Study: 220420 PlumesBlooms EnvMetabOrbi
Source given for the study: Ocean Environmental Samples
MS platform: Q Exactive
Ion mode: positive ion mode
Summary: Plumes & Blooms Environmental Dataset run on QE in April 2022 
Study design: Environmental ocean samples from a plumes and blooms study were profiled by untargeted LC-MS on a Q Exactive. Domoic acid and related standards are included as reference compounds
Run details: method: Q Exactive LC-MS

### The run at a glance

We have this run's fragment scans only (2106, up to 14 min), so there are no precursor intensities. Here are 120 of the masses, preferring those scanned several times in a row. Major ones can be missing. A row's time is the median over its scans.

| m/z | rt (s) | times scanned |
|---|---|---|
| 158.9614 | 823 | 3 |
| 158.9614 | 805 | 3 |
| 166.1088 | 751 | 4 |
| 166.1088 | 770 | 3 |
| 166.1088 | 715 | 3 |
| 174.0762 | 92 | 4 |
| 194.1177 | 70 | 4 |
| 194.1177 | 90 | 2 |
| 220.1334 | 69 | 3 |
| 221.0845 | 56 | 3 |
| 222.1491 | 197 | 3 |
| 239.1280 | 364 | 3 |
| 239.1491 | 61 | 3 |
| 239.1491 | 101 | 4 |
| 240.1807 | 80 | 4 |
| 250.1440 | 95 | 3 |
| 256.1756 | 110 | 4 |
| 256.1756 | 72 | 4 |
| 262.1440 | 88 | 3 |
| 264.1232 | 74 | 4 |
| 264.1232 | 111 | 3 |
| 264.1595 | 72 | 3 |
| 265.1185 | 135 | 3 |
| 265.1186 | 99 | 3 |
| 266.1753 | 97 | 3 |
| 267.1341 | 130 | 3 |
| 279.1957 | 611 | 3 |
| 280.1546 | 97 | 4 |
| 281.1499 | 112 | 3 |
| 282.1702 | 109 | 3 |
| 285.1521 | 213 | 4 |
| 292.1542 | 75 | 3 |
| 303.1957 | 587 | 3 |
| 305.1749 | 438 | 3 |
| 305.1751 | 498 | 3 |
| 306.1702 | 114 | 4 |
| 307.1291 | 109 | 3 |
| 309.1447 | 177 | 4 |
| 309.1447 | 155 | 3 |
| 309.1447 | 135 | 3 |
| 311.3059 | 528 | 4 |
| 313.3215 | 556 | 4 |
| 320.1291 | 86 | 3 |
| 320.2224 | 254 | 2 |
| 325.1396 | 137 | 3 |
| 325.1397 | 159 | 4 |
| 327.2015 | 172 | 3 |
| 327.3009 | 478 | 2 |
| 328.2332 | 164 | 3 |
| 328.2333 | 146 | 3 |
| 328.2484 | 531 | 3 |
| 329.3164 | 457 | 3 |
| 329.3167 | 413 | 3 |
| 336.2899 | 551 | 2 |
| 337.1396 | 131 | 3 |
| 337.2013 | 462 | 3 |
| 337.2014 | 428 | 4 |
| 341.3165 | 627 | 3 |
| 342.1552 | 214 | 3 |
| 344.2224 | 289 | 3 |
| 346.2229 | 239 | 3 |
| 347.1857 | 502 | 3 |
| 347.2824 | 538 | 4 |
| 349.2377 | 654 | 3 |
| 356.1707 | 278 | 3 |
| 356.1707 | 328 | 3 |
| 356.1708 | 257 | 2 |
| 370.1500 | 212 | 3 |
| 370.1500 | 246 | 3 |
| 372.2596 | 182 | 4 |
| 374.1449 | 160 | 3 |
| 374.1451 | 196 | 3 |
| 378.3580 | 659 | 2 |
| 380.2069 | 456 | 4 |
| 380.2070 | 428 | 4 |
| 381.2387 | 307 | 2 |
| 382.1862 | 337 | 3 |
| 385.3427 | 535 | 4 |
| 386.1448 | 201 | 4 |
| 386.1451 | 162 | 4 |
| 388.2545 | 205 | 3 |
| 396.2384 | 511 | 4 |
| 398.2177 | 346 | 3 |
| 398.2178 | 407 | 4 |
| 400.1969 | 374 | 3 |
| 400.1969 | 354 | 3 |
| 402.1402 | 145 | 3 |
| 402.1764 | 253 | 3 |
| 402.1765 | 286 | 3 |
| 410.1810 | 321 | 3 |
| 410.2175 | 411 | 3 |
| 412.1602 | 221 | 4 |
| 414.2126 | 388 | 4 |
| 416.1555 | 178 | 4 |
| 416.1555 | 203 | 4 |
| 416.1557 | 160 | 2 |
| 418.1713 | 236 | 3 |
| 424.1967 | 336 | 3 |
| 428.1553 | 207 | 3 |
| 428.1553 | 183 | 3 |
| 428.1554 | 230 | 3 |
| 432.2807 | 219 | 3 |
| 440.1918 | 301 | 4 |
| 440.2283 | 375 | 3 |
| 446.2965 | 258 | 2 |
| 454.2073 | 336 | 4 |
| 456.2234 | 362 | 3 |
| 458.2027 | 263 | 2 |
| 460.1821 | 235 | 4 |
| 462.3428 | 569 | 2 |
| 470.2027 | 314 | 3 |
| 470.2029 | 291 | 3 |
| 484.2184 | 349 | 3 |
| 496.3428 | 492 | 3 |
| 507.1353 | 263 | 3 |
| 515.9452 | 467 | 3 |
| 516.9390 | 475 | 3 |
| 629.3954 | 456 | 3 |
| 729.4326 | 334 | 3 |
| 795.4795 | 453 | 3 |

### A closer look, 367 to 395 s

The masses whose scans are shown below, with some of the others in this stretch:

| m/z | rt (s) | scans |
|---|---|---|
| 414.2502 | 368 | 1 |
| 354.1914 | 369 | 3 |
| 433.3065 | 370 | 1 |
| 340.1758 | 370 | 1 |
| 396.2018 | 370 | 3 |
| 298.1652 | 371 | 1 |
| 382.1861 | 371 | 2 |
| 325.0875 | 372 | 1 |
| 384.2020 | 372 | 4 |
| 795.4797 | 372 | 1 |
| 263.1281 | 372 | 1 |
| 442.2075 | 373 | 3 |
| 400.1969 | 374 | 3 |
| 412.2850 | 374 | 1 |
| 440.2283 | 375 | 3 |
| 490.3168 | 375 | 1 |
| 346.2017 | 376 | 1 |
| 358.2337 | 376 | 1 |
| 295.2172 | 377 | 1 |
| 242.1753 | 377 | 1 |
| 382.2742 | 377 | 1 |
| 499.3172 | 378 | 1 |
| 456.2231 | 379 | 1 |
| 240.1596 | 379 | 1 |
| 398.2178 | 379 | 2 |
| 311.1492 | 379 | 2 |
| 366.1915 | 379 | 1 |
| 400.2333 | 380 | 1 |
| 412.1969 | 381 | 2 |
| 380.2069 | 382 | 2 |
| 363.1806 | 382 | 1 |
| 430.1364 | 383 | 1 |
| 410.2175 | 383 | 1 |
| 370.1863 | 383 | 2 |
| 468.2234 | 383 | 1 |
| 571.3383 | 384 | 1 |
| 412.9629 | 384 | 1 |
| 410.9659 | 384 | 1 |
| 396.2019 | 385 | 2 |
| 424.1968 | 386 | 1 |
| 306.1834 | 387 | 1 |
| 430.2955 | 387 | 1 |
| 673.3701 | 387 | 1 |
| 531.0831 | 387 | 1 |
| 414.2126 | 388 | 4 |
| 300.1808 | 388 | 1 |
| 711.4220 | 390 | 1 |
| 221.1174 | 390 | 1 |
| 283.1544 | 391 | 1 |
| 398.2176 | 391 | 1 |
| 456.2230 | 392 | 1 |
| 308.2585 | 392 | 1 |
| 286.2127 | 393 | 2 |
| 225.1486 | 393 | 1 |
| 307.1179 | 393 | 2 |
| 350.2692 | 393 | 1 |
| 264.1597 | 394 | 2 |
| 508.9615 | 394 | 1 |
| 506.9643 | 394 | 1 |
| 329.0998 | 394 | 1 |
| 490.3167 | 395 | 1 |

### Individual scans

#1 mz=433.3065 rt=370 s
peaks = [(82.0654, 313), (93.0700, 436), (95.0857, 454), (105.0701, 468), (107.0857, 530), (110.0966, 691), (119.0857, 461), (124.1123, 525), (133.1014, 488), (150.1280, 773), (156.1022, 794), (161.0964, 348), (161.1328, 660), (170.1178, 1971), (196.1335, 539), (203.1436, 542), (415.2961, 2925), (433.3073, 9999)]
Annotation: Ion formula C25H41N2O4+; adduct and structure open.
Peak formulas, by exact mass:
  433.3073 = precursor
  415.2961 = C25H39N2O3+
  203.1436 = C14H19O+
  196.1335 = C11H18NO2+
  170.1178 = C9H16NO2+
  161.1328 = C12H17+
  161.0964 = C11H13O+
  156.1022 = C8H14NO2+
  150.1280 = C10H16N+
  133.1014 = C10H13+
  124.1123 = C8H14N+
  119.0857 = C9H11+
  110.0966 = C7H12N+
  107.0857 = C8H11+
  105.0701 = C8H9+
  95.0857 = C7H11+
  93.0700 = C7H9+
  82.0654 = C5H8N+

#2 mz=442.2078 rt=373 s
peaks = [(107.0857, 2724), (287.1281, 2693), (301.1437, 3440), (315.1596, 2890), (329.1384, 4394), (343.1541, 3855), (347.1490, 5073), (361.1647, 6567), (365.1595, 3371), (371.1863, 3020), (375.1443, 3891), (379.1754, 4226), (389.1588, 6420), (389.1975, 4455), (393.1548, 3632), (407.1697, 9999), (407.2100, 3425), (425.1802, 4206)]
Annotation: Ion C21H32NO9+, likely [M+NH4]+ of C21H28O9; structure open.
Peak formulas, by exact mass:
  425.1802 = C21H29O9+
  407.1697 = C21H27O8+
  393.1548 = C20H25O8+
  389.1588 = C21H25O7+
  379.1754 = C20H27O7+
  375.1443 = C20H23O7+
  365.1595 = C19H25O7+
  361.1647 = C20H25O6+
  347.1490 = C19H23O6+
  343.1541 = C20H23O5+
  329.1384 = C19H21O5+
  315.1596 = C19H23O4+
  301.1437 = C18H21O4+
  107.0857 = C8H11+

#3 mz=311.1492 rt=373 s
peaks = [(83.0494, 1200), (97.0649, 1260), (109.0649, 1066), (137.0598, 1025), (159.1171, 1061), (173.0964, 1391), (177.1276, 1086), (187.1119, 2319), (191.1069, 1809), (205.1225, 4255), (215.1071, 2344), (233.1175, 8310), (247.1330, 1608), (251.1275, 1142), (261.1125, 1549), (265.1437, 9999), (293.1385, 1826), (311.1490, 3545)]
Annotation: Ion C16H23O6+, likely [M+H]+ of C16H22O6; structure open.
Peak formulas, by exact mass:
  311.1490 = precursor
  293.1385 = C16H21O5+
  265.1437 = C15H21O4+
  261.1125 = C15H17O4+
  251.1275 = C14H19O4+
  247.1330 = C15H19O3+
  233.1175 = C14H17O3+
  215.1071 = C14H15O2+
  205.1225 = C13H17O2+
  191.1069 = C12H15O2+
  187.1119 = C13H15O+
  177.1276 = C12H17O+
  173.0964 = C12H13O+
  159.1171 = C12H15+
  137.0598 = C8H9O2+
  109.0649 = C7H9O+
  97.0649 = C6H9O+
  83.0494 = C5H7O+

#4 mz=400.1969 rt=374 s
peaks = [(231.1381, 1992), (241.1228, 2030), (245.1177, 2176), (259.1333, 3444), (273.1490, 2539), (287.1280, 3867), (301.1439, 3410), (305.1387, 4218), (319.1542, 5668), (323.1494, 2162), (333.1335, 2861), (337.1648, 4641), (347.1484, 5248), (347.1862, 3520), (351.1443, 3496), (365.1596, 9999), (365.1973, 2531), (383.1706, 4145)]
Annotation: Ion C19H30NO8+, likely [M+NH4]+ of C19H26O8; structure open.
Peak formulas, by exact mass:
  383.1706 = C19H27O8+
  365.1596 = C19H25O7+
  351.1443 = C18H23O7+
  347.1484 = C19H23O6+
  337.1648 = C18H25O6+
  333.1335 = C18H21O6+
  323.1494 = C17H23O6+
  319.1542 = C18H23O5+
  305.1387 = C17H21O5+
  301.1439 = C18H21O4+
  287.1280 = C17H19O4+
  273.1490 = C17H21O3+
  259.1333 = C16H19O3+
  241.1228 = C16H17O2+
  231.1381 = C15H19O2+

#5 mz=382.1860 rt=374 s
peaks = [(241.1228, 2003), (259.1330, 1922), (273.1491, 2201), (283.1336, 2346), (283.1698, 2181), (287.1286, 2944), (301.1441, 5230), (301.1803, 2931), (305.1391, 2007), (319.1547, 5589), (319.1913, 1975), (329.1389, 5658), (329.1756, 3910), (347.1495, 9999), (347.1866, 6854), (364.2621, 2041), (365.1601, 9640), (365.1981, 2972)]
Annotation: Ion C19H28NO7+, likely [M+NH4]+ of C19H24O7; structure open.
Peak formulas, by exact mass:
  365.1601 = C19H25O7+
  347.1495 = C19H23O6+
  329.1389 = C19H21O5+
  319.1547 = C18H23O5+
  305.1391 = C17H21O5+
  301.1441 = C18H21O4+
  287.1286 = C17H19O4+
  283.1336 = C18H19O3+
  273.1491 = C17H21O3+
  259.1330 = C16H19O3+
  241.1228 = C16H17O2+

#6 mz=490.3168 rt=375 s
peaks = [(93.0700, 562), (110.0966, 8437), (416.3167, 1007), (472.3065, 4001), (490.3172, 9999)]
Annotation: Ion formula C28H44NO6+; adduct and structure open.
Peak formulas, by exact mass:
  490.3172 = precursor
  472.3065 = C28H42NO5+
  416.3167 = C26H42NO3+
  110.0966 = C7H12N+
  93.0700 = C7H9+

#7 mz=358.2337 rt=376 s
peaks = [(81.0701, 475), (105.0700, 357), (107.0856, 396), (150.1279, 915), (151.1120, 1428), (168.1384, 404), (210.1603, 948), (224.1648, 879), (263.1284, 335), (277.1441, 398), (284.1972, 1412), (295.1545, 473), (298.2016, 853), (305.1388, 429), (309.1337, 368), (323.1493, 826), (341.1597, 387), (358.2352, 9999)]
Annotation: Low-mass fragments fit 168.1384 C10H18NO+, 151.1120 C10H15O+, 150.1279 C10H16N+, 107.0856 C8H11+, 105.0700 C8H9+, 81.0701 C6H9+. Formula candidates: C17H32N3O5+, score 0.16. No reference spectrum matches.

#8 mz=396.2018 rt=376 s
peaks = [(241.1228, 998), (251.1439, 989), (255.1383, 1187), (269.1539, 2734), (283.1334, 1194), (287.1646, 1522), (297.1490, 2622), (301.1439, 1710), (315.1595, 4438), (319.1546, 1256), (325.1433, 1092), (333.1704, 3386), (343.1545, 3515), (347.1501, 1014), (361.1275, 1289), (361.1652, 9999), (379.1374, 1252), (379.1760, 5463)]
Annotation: Ion C20H30NO7+, likely [M+NH4]+ of C20H26O7; structure open.
Peak formulas, by exact mass:
  379.1760 = C20H27O7+
  361.1652 = C20H25O6+
  347.1501 = C19H23O6+
  343.1545 = C20H23O5+
  333.1704 = C19H25O5+
  325.1433 = C20H21O4+
  319.1546 = C18H23O5+
  315.1595 = C19H23O4+
  301.1439 = C18H21O4+
  297.1490 = C19H21O3+
  287.1646 = C18H23O3+
  283.1334 = C18H19O3+
  269.1539 = C18H21O2+
  255.1383 = C17H19O2+
  251.1439 = C18H19O+

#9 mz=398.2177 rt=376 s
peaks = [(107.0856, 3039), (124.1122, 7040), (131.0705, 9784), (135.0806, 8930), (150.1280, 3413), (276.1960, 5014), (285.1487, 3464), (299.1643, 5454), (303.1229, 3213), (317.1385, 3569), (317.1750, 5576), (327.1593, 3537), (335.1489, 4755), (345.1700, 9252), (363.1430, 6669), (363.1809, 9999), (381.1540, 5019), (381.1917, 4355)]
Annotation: Ion formula C20H32NO7+; adduct and structure open.
Peak formulas, by exact mass:
  381.1917 = C20H29O7+
  363.1809 = C20H27O6+
  345.1700 = C20H25O5+
  335.1489 = C18H23O6+
  327.1593 = C20H23O4+
  317.1750 = C19H25O4+
  317.1385 = C18H21O5+
  303.1229 = C17H19O5+
  299.1643 = C19H23O3+
  285.1487 = C18H21O3+
  276.1960 = C17H26NO2+
  150.1280 = C10H16N+
  135.0806 = C9H11O+
  131.0705 = C6H11O3+
  107.0856 = C8H11+

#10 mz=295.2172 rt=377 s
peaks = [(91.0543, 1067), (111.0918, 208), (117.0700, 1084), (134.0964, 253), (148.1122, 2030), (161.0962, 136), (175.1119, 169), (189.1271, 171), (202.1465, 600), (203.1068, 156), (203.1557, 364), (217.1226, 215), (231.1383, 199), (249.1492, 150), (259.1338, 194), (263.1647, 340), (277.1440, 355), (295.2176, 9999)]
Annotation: Ion formula C20H27N2+; adduct and structure open.
Peak formulas, by exact mass:
  295.2176 = precursor
  202.1465 = C13H18N2+•
  148.1122 = C10H14N+
  134.0964 = C9H12N+
  117.0700 = C9H9+
  111.0918 = C6H11N2+
  91.0543 = C7H7+

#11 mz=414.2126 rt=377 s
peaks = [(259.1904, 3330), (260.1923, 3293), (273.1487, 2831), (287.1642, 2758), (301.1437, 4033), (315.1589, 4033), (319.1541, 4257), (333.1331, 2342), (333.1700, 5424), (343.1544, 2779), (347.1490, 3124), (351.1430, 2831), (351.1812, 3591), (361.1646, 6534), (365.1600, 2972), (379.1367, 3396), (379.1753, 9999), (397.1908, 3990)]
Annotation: Ion C20H32NO8+, likely [M+NH4]+ of C20H28O8; structure open.
Peak formulas, by exact mass:
  379.1753 = C20H27O7+
  365.1600 = C19H25O7+
  361.1646 = C20H25O6+
  351.1812 = C19H27O6+
  347.1490 = C19H23O6+
  343.1544 = C20H23O5+
  333.1700 = C19H25O5+
  333.1331 = C18H21O6+
  319.1541 = C18H23O5+
  315.1589 = C19H23O4+
  301.1437 = C18H21O4+
  287.1642 = C18H23O3+
  273.1487 = C17H21O3+
  259.1904 = C14H27O4+

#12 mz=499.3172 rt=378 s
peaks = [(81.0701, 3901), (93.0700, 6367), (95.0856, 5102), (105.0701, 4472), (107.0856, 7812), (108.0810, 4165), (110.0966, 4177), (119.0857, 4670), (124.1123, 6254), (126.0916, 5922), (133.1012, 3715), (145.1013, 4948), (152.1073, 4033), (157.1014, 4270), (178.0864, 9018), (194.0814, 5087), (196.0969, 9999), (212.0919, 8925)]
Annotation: Formula candidates: C29H43N2O5+, score 0.76. Under C29H43N2O5+: fragments: 212.0919 C10H14NO4+, 196.0969 C10H14NO3+, 194.0814 C10H12NO3+, 178.0864 C10H12NO2+, 157.1014 C12H13+, 152.1073 C9H14NO+, 145.1013 C11H13+, 133.1012 C10H13+, 126.0916 C7H12NO+, 124.1123 C8H14N+, 119.0857 C9H11+, 110.0966 C7H12N+, 108.0810 C7H10N+, 107.0856 C8H11+, 105.0701 C8H9+, 95.0856 C7H11+, 93.0700 C7H9+, 81.0701 C6H9+. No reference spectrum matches.

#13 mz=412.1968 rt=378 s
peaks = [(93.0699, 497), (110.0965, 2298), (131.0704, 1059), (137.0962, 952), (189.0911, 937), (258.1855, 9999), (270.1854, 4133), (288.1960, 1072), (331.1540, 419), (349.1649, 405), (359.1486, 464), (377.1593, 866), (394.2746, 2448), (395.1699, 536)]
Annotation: Ion formula C20H30NO8+; adduct and structure open.
Peak formulas, by exact mass:
  395.1699 = C20H27O8+
  377.1593 = C20H25O7+
  359.1486 = C20H23O6+
  349.1649 = C19H25O6+
  331.1540 = C19H23O5+
  288.1960 = C18H26NO2+
  270.1854 = C18H24NO+
  258.1855 = C17H24NO+
  189.0911 = C12H13O2+
  137.0962 = C9H13O+
  131.0704 = C6H11O3+
  93.0699 = C7H9+

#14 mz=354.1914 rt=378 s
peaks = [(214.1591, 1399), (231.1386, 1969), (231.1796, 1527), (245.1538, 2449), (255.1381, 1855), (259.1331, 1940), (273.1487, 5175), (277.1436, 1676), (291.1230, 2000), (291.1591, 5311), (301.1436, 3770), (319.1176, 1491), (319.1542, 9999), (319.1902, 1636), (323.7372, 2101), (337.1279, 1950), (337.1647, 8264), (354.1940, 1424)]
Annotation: Ion C18H28NO6+, likely [M+NH4]+ of C18H24O6; structure open.
Peak formulas, by exact mass:
  354.1940 = precursor
  337.1647 = C18H25O6+
  319.1542 = C18H23O5+
  301.1436 = C18H21O4+
  291.1591 = C17H23O4+
  291.1230 = C16H19O5+
  277.1436 = C16H21O4+
  273.1487 = C17H21O3+
  259.1331 = C16H19O3+
  255.1381 = C17H19O2+
  245.1538 = C16H21O2+
  231.1386 = C15H19O2+
  214.1591 = C15H20N+

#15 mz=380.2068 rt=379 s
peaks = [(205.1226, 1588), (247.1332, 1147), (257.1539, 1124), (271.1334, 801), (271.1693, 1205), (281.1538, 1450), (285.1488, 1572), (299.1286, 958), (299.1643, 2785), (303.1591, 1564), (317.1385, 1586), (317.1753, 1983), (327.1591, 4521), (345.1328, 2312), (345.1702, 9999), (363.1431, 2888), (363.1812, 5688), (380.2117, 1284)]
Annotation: Ion C20H30NO6+, likely [M+NH4]+ of C20H26O6; structure open.
Peak formulas, by exact mass:
  380.2117 = precursor
  363.1812 = C20H27O6+
  345.1702 = C20H25O5+
  327.1591 = C20H23O4+
  317.1753 = C19H25O4+
  317.1385 = C18H21O5+
  303.1591 = C18H23O4+
  299.1643 = C19H23O3+
  299.1286 = C18H19O4+
  285.1488 = C18H21O3+
  281.1538 = C19H21O2+
  271.1693 = C18H23O2+
  271.1334 = C17H19O3+
  257.1539 = C17H21O2+
  247.1332 = C15H19O3+
  205.1226 = C13H17O2+

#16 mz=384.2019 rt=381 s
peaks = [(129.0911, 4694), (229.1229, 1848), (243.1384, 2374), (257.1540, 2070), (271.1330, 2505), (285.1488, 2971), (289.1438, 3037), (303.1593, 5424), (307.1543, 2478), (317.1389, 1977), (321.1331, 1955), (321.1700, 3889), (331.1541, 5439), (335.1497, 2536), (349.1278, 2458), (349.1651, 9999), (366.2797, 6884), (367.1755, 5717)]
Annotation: Ion C19H30NO7+, likely [M+NH4]+ of C19H26O7; structure open.
Peak formulas, by exact mass:
  367.1755 = C19H27O7+
  349.1651 = C19H25O6+
  335.1497 = C18H23O6+
  331.1541 = C19H23O5+
  321.1700 = C18H25O5+
  321.1331 = C17H21O6+
  317.1389 = C18H21O5+
  307.1543 = C17H23O5+
  303.1593 = C18H23O4+
  289.1438 = C17H21O4+
  285.1488 = C18H21O3+
  271.1330 = C17H19O3+
  257.1540 = C17H21O2+
  243.1384 = C16H19O2+
  129.0911 = C7H13O2+

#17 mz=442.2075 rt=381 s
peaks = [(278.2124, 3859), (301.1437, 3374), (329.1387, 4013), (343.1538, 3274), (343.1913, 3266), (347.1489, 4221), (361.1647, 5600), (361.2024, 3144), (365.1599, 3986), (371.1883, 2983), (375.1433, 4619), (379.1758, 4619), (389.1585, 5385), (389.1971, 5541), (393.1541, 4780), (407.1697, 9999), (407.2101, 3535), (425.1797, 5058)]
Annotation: Ion formula C21H32NO9+; adduct and structure open.
Peak formulas, by exact mass:
  407.1697 = C21H27O8+
  393.1541 = C20H25O8+
  379.1758 = C20H27O7+
  375.1433 = C20H23O7+
  365.1599 = C19H25O7+
  361.1647 = C20H25O6+
  347.1489 = C19H23O6+
  343.1538 = C20H23O5+
  329.1387 = C19H21O5+
  301.1437 = C18H21O4+
  278.2124 = C17H28NO2+

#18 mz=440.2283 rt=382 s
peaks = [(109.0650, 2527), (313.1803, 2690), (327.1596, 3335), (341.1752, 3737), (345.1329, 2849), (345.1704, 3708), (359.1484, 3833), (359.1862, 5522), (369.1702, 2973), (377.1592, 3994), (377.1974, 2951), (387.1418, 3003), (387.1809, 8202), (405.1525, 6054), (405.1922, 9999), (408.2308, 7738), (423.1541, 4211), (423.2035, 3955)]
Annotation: Ion C22H34NO8+, likely [M+NH4]+ of C22H30O8; structure open.
Peak formulas, by exact mass:
  405.1922 = C22H29O7+
  387.1809 = C22H27O6+
  377.1974 = C21H29O6+
  377.1592 = C20H25O7+
  369.1702 = C22H25O5+
  359.1862 = C21H27O5+
  359.1484 = C20H23O6+
  345.1704 = C20H25O5+
  345.1329 = C19H21O6+
  341.1752 = C21H25O4+
  327.1596 = C20H23O4+
  313.1803 = C20H25O3+
  109.0650 = C7H9O+

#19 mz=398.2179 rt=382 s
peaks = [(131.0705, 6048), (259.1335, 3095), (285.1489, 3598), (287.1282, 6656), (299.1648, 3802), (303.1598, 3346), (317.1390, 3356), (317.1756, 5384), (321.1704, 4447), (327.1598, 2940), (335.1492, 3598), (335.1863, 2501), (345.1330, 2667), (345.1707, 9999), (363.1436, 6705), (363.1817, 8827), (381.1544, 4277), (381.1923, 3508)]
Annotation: Ion C20H32NO7+, likely [M+NH4]+ of C20H28O7; structure open.
Peak formulas, by exact mass:
  381.1923 = C20H29O7+
  363.1817 = C20H27O6+
  345.1707 = C20H25O5+
  335.1863 = C19H27O5+
  335.1492 = C18H23O6+
  327.1598 = C20H23O4+
  321.1704 = C18H25O5+
  317.1756 = C19H25O4+
  317.1390 = C18H21O5+
  303.1598 = C18H23O4+
  299.1648 = C19H23O3+
  287.1282 = C17H19O4+
  285.1489 = C18H21O3+
  131.0705 = C6H11O3+

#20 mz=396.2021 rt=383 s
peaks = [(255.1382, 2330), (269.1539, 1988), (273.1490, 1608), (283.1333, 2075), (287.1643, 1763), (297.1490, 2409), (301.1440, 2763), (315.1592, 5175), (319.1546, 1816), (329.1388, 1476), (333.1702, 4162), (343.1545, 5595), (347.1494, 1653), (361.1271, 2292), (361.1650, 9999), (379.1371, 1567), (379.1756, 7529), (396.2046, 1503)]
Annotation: Ion C20H30NO7+, likely [M+NH4]+ of C20H26O7; structure open.
Peak formulas, by exact mass:
  396.2046 = precursor
  379.1756 = C20H27O7+
  361.1650 = C20H25O6+
  347.1494 = C19H23O6+
  343.1545 = C20H23O5+
  333.1702 = C19H25O5+
  329.1388 = C19H21O5+
  319.1546 = C18H23O5+
  315.1592 = C19H23O4+
  301.1440 = C18H21O4+
  297.1490 = C19H21O3+
  287.1643 = C18H23O3+
  283.1333 = C18H19O3+
  273.1490 = C17H21O3+
  269.1539 = C18H21O2+
  255.1382 = C17H19O2+

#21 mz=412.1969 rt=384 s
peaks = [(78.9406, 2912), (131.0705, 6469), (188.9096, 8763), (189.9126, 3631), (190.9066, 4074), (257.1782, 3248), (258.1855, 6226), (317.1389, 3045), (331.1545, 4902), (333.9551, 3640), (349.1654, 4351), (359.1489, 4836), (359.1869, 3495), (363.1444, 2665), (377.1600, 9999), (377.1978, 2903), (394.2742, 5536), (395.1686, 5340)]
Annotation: Ion formula C20H30NO8+; adduct and structure open.
Peak formulas, by exact mass:
  377.1600 = C20H25O7+
  363.1444 = C19H23O7+
  359.1489 = C20H23O6+
  349.1654 = C19H25O6+
  331.1545 = C19H23O5+
  317.1389 = C18H21O5+
  258.1855 = C17H24NO+
  257.1782 = C17H23NO+•
  131.0705 = C6H11O3+

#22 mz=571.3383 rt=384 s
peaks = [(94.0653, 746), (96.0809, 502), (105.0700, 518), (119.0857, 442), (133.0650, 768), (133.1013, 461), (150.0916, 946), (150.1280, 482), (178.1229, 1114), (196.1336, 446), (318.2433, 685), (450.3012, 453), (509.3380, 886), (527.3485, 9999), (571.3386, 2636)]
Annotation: Ion C32H47N2O7+, likely [M+H]+ of C32H46N2O7; structure open.
Peak formulas, by exact mass:
  571.3386 = precursor
  527.3485 = C31H47N2O5+
  509.3380 = C31H45N2O4+
  450.3012 = C29H40NO3+
  318.2433 = C20H32NO2+
  196.1336 = C11H18NO2+
  178.1229 = C11H16NO+
  150.1280 = C10H16N+
  150.0916 = C9H12NO+
  133.1013 = C10H13+
  133.0650 = C9H9O+
  119.0857 = C9H11+
  105.0700 = C8H9+
  96.0809 = C6H10N+
  94.0653 = C6H8N+

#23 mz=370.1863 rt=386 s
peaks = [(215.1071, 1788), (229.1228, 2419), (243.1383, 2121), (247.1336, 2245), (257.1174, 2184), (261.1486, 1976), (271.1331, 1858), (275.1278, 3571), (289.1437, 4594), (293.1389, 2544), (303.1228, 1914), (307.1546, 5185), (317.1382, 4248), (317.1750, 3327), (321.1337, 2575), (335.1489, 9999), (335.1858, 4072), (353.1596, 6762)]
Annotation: Ion C18H28NO7+, likely [M+NH4]+ of C18H24O7; structure open.
Peak formulas, by exact mass:
  353.1596 = C18H25O7+
  335.1489 = C18H23O6+
  321.1337 = C17H21O6+
  317.1382 = C18H21O5+
  307.1546 = C17H23O5+
  303.1228 = C17H19O5+
  293.1389 = C16H21O5+
  289.1437 = C17H21O4+
  275.1278 = C16H19O4+
  271.1331 = C17H19O3+
  261.1486 = C16H21O3+
  257.1174 = C16H17O3+
  247.1336 = C15H19O3+
  243.1383 = C16H19O2+
  229.1228 = C15H17O2+

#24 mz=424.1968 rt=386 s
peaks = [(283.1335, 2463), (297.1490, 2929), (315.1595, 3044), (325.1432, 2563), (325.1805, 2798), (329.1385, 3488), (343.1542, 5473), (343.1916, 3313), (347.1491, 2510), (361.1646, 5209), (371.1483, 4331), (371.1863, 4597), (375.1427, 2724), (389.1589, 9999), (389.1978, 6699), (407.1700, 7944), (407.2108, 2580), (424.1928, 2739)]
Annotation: Ion C21H30NO8+, likely [M+NH4]+ of C21H26O8; structure open.
Peak formulas, by exact mass:
  424.1928 = precursor
  407.1700 = C21H27O8+
  389.1589 = C21H25O7+
  371.1483 = C21H23O6+
  361.1646 = C20H25O6+
  347.1491 = C19H23O6+
  343.1542 = C20H23O5+
  329.1385 = C19H21O5+
  325.1432 = C20H21O4+
  315.1595 = C19H23O4+
  297.1490 = C19H21O3+
  283.1335 = C18H19O3+

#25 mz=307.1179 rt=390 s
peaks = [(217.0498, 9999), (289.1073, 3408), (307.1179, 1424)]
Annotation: Ion C16H19O6+, likely [M+H]+ of C16H18O6; structure open.
Peak formulas, by exact mass:
  307.1179 = precursor
  289.1073 = C16H17O5+
  217.0498 = C12H9O4+

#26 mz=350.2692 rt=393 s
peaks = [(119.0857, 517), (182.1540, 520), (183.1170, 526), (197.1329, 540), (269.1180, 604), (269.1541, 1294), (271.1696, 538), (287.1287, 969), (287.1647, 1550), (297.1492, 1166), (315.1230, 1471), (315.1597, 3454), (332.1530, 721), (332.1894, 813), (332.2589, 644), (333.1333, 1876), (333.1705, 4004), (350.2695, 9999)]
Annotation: Best ion formula, uncertain: C21H36NO3+. Much of the strong signal is not assigned to this ion.

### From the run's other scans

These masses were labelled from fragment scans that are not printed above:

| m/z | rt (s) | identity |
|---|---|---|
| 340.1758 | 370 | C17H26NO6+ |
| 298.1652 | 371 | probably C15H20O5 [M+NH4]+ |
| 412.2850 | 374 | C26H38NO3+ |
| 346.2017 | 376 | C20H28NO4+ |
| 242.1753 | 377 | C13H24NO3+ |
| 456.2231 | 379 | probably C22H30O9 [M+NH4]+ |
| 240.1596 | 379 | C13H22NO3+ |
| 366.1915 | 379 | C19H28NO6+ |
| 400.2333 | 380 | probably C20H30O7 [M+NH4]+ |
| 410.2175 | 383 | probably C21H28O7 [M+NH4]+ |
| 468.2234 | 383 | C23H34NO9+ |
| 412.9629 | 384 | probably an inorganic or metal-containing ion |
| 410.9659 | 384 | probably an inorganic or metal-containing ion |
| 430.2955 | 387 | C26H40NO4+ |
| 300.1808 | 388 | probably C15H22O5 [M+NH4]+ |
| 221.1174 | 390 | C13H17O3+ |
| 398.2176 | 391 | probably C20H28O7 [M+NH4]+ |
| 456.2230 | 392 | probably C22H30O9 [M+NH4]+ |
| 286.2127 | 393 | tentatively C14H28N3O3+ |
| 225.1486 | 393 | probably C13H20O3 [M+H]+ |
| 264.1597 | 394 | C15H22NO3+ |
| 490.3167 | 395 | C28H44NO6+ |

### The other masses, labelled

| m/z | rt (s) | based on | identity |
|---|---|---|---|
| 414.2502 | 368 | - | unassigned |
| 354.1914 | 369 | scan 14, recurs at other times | probably C18H24O6 [M+NH4]+ (perhaps background, or a peak's tail) |
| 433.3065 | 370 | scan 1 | C25H41N2O4+ |
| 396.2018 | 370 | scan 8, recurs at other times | probably C20H26O7 [M+NH4]+ (perhaps background, or a peak's tail) |
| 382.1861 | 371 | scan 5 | probably C19H24O7 [M+NH4]+ |
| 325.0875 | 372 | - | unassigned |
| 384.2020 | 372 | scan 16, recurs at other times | probably C19H26O7 [M+NH4]+ (perhaps background, or a peak's tail) |
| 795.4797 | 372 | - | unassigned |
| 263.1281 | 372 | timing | probably [M+H-H2O]+ of the molecule that gives 298.1652 (C15H20O5) |
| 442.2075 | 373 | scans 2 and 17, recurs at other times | probably C21H28O9 [M+NH4]+ (perhaps background, or a peak's tail) |
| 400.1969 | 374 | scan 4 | probably C19H26O8 [M+NH4]+ |
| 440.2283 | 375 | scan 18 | probably C22H30O8 [M+NH4]+ |
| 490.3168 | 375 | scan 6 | C28H44NO6+ |
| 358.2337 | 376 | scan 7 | unassigned |
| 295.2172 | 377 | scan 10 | C20H27N2+ |
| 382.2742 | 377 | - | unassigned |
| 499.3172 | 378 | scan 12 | unassigned |
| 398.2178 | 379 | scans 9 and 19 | probably C20H28O7 [M+NH4]+ |
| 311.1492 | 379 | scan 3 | probably C16H22O6 [M+H]+ |
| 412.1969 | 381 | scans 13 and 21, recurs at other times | C20H30NO8+ (perhaps background, or a peak's tail) |
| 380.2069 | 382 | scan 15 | probably C20H26O6 [M+NH4]+ |
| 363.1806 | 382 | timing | probably [M+H-H2O]+ of the molecule that gives 398.2178 (C20H28O7) |
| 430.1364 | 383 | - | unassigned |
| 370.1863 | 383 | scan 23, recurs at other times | probably C18H24O7 [M+NH4]+ (perhaps background, or a peak's tail) |
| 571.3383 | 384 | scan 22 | probably C32H46N2O7 [M+H]+ |
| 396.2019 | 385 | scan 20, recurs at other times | probably C20H26O7 [M+NH4]+ (perhaps background, or a peak's tail) |
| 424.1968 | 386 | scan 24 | probably C21H26O8 [M+NH4]+ |
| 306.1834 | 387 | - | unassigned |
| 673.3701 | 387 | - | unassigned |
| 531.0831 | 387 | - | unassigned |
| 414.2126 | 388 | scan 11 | probably C20H28O8 [M+NH4]+ |
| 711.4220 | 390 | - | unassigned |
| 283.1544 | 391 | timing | probably [M+H]+ of the molecule that gives 300.1808 (C15H22O5) |
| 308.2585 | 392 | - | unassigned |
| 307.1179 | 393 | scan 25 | probably C16H18O6 [M+H]+ |
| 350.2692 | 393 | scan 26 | tentatively C21H36NO3+ (the spectrum may be mixed) |
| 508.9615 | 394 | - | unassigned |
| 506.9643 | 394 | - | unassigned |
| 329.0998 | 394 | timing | probably [M+Na]+ of the molecule that gives 307.1179 (C16H18O6) |

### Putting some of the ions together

- At 371 s, 2 masses probably come from one molecule, C15H20O5: 298.1652 [M+NH4]+ and 263.1281 [M+H-H2O]+.
- At 379 s, 2 masses probably come from one molecule, C20H28O7: 398.2178 [M+NH4]+ and 363.1806 [M+H-H2O]+.
- At 388 s, 2 masses probably come from one molecule, C15H22O5: 300.1808 [M+NH4]+ and 283.1544 [M+H]+.
- At 393 s, 2 masses probably come from one molecule, C16H18O6: 307.1179 [M+H]+ and 329.0998 [M+Na]+.